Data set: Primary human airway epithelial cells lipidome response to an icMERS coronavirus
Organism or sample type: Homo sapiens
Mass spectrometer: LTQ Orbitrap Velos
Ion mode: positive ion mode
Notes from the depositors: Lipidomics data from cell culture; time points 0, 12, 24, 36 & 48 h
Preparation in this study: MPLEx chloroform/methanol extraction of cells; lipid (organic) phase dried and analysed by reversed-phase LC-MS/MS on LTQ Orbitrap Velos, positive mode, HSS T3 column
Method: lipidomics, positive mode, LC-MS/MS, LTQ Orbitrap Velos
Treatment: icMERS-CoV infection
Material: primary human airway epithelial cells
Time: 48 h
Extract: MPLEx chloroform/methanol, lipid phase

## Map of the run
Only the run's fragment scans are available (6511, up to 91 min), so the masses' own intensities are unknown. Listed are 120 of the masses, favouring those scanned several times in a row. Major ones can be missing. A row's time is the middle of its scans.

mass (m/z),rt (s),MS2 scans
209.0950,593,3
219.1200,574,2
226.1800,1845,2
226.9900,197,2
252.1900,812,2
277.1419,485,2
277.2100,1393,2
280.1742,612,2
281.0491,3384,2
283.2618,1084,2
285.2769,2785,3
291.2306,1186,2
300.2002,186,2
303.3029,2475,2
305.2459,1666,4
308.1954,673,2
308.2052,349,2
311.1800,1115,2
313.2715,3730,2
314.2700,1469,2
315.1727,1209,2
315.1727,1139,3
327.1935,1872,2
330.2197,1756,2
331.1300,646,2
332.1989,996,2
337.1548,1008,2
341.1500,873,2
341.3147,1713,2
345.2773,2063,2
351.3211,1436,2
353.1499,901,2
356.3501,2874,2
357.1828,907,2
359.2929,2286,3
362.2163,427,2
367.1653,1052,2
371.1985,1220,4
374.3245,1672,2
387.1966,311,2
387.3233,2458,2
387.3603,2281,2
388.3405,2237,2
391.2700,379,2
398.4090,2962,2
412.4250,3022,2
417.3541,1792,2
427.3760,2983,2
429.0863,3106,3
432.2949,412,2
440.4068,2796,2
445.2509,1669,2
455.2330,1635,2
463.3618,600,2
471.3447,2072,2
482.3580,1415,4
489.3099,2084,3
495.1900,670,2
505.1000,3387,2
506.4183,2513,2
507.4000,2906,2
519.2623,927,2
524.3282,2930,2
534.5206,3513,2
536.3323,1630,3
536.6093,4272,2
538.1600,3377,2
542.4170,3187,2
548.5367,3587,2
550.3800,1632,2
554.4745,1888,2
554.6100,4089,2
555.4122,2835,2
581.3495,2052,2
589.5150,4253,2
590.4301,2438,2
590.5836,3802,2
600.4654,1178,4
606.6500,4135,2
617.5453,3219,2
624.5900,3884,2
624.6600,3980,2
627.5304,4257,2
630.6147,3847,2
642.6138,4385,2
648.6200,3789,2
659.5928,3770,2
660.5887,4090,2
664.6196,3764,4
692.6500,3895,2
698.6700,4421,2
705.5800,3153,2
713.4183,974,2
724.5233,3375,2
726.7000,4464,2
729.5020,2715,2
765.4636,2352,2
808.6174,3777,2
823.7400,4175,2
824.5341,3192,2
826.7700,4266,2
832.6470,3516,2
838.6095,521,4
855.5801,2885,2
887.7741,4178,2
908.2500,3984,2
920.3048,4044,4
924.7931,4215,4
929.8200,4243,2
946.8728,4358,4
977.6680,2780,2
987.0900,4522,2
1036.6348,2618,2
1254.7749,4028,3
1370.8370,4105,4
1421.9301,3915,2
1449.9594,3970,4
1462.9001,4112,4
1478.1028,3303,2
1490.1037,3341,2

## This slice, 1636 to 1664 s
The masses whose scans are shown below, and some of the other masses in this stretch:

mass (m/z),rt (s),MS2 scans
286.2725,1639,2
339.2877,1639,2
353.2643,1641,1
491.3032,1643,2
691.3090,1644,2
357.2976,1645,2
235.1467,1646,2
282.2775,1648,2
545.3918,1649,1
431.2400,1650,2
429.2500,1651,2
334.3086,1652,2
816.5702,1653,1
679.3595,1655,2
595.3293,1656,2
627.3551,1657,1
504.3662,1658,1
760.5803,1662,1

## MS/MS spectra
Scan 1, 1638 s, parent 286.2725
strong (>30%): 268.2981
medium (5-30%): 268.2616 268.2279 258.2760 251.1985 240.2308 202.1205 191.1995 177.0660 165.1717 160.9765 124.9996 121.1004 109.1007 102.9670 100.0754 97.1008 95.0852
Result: Best ion formula, uncertain: C17H36NO2+.

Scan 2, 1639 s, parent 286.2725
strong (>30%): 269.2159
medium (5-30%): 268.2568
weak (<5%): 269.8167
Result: Best ion formula, uncertain: C17H36NO2+. Some main peaks are unassigned, so the spectrum may be mixed.

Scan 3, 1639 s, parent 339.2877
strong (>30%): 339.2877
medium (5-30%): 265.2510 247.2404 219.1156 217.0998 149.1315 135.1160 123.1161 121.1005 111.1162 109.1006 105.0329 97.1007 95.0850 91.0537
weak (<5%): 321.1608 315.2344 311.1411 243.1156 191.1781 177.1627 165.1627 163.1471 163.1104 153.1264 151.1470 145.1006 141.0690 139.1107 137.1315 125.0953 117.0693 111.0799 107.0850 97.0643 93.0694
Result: C21H39O3+; most likely C21H40O4 as [M+H-H2O]+. No structure assigned. Confidence 0.80.
Annotated peaks: 339.2877: C21H39O3+ precursor | 265.2510: C18H33O+ loss of C3H6O2 | 247.2404: C18H31+ loss of C3H8O3 | 191.1781: C14H23+ | 177.1627: C13H21+ | 165.1627: C12H21+ | 163.1471: C12H19+ | 163.1104: C11H15O+ | 153.1264: C10H17O+ | 151.1470: C11H19+ | 149.1315: C11H17+ | 145.1006: C11H13+ | 139.1107: C9H15O+ | 137.1315: C10H17+ | 135.1160: C10H15+ | 125.0953: C8H13O+ | 123.1161: C9H15+ | 121.1005: C9H13+ | 117.0693: C9H9+ | 111.1162: C8H15+ | 111.0799: C7H11O+ | 109.1006: C8H13+ | 107.0850: C8H11+ | 105.0329: C7H5O+ | 97.1007: C7H13+ | 97.0643: C6H9O+ | 95.0850: C7H11+ | 93.0694: C7H9+ | 91.0537: C7H7+

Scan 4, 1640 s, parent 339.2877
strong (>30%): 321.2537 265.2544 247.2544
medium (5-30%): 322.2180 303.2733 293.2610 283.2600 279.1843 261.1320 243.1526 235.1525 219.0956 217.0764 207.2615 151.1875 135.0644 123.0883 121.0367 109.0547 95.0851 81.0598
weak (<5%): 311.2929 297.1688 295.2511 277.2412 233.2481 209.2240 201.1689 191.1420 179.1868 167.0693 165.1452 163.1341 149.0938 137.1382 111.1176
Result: Best ion formula, uncertain: C21H39O3+. Some main peaks are unassigned, so the spectrum may be mixed.

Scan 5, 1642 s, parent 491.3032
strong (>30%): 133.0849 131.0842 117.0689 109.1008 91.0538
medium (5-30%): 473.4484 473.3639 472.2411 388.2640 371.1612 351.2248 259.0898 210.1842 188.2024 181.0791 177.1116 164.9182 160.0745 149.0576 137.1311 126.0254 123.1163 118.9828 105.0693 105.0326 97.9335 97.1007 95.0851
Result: Small ions: 137.1311 C10H17+, 131.0842 C10H11+, 123.1163 C9H15+, 117.0689 C9H9+, 109.1008 C8H13+, 105.0693 C8H9+, 97.1007 C7H13+, 95.0851 C7H11+, 91.0538 C7H7+.

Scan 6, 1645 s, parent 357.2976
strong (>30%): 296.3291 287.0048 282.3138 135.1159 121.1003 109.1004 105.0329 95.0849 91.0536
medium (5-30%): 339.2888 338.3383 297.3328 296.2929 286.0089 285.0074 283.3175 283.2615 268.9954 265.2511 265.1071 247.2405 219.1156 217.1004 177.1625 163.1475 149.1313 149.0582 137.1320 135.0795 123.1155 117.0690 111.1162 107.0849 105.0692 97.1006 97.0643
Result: Ion formula C21H41O4+; adduct and structure open. Confidence 0.98.
Annotated peaks: 339.2888: C21H39O3+ loss of H2O | 283.2615: C18H35O2+ loss of C3H6O2 | 265.2511: C18H33O+ loss of C3H8O3 | 247.2405: C18H31+ | 177.1625: C13H21+ | 163.1475: C12H19+ | 149.1313: C11H17+ | 137.1320: C10H17+ | 135.1159: C10H15+ | 135.0795: C9H11O+ | 123.1155: C9H15+ | 121.1003: C9H13+ | 117.0690: C9H9+ | 111.1162: C8H15+ | 109.1004: C8H13+ | 107.0849: C8H11+ | 105.0692: C8H9+ | 105.0329: C7H5O+ | 97.1006: C7H13+ | 97.0643: C6H9O+ | 95.0849: C7H11+ | 91.0536: C7H7+

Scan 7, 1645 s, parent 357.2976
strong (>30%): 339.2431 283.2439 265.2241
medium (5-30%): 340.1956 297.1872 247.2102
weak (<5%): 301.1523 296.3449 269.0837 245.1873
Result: Ion formula C21H41O4+; adduct and structure open. This scan alone may not settle the call. Some main peaks are unassigned, so the spectrum may be mixed.

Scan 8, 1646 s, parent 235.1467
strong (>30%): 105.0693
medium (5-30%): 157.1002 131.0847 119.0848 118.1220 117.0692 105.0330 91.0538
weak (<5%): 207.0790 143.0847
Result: Ion formula C18H19+; adduct and structure open. Confidence 0.94.
Annotated peaks: 157.1002: C12H13+ loss of C6H6 | 131.0847: C10H11+ | 119.0848: C9H11+ | 117.0692: C9H9+ | 105.0693: C8H9+ | 91.0538: C7H7+

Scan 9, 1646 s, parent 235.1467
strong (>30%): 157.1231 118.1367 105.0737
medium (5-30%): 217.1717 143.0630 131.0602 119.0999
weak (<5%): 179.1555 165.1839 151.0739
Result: Ion formula C18H19+; adduct and structure open. This scan alone may not settle the call. Some main peaks are unassigned, so the spectrum may be mixed.

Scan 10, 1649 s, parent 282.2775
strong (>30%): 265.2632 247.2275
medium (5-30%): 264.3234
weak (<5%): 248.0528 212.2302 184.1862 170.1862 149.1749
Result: Best ion formula, uncertain: C18H36NO+. Some main peaks are unassigned, so the spectrum may be mixed.

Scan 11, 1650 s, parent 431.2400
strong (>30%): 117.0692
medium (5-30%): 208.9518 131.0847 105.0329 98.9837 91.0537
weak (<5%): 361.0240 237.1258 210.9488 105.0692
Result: Small ions: 131.0847 C10H11+, 117.0692 C9H9+, 91.0537 C7H7+.

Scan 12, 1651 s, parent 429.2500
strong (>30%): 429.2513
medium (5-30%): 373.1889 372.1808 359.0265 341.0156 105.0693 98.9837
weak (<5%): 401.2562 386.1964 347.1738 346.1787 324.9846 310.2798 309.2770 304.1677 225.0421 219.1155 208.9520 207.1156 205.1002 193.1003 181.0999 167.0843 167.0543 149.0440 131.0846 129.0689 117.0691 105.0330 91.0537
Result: Best ion formula, uncertain: C28H33N2O2+. Confidence 0.63.
Annotated peaks: 429.2513: C28H33N2O2+ precursor | 401.2562: C27H33N2O+ loss of CO | 386.1964: C25H26N2O2+• | 373.1889: C24H25N2O2+ loss of C4H8 | 372.1808: C24H24N2O2+• | 347.1738: C22H23N2O2+ loss of C6H10 | 346.1787: C23H24NO2+ loss of C5H9N | 304.1677: C21H22NO+ | 207.1156: C16H15+ | 193.1003: C15H13+ | 181.0999: C14H13+ | 167.0843: C13H11+ | 131.0846: C10H11+ | 129.0689: C10H9+ | 117.0691: C9H9+ | 105.0693: C8H9+ | 105.0330: C7H5O+ | 91.0537: C7H7+

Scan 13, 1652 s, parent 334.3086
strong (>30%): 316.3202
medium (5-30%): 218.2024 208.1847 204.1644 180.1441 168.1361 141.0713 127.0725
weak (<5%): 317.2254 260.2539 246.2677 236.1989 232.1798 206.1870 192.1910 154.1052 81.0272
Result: Ion formula C22H40NO+; adduct and structure open. This scan alone may not settle the call. Some main peaks are unassigned, so the spectrum may be mixed.

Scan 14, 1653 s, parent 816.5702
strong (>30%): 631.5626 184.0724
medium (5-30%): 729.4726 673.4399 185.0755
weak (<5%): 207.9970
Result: [M+H]+ of PS 38:2, C44H82NO10P (rule-based lipid annotation).
Annotated peaks: 673.4399: C36H66O9P+ | 631.5626: C41H75O4+

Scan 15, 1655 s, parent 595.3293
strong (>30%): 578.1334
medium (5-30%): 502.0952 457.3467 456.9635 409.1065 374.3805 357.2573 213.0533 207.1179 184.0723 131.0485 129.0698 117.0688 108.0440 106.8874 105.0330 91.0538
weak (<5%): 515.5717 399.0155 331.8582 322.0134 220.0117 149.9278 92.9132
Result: Small ions: 129.0698 C10H9+, 117.0688 C9H9+, 108.0440 C6H6NO+, 91.0538 C7H7+.

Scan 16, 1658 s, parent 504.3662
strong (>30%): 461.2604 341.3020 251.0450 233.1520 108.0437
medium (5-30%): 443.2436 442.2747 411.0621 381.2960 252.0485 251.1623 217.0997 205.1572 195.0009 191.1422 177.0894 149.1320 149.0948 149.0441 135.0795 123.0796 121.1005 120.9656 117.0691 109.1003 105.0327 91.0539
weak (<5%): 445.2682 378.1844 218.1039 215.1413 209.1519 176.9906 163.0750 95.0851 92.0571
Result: Small ions: 149.1320 C11H17+, 121.1005 C9H13+, 117.0691 C9H9+, 109.1003 C8H13+, 91.0539 C7H7+.

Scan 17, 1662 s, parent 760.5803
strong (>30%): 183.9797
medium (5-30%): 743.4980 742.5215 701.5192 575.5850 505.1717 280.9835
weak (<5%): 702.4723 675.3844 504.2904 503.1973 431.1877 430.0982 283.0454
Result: Ion formula C42H83NO8P+; adduct and structure open. This scan alone may not settle the call.

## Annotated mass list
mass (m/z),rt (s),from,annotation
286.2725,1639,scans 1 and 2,tentatively C17H36NO2+
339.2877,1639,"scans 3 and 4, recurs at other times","probably C21H40O4 [M+H-H2O]+ (perhaps background, or a peak's tail)"
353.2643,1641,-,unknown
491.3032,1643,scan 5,unknown
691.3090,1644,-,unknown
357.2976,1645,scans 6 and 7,C21H41O4+
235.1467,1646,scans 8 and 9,C18H19+
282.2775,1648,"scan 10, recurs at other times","tentatively C18H36NO+ (the spectrum may be mixed) (perhaps background, or a peak's tail)"
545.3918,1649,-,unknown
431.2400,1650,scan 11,unknown
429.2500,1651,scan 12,tentatively C28H33N2O2+
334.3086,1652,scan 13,probably C22H40NO+ (the spectrum may be mixed)
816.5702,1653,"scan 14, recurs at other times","PS 38:2, C44H82NO10P [M+H]+ (perhaps background, or a peak's tail)"
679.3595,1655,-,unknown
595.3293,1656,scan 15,unknown
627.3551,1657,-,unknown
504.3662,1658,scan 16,unknown
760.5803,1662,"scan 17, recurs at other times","probably C42H83NO8P+ (perhaps background, or a peak's tail)"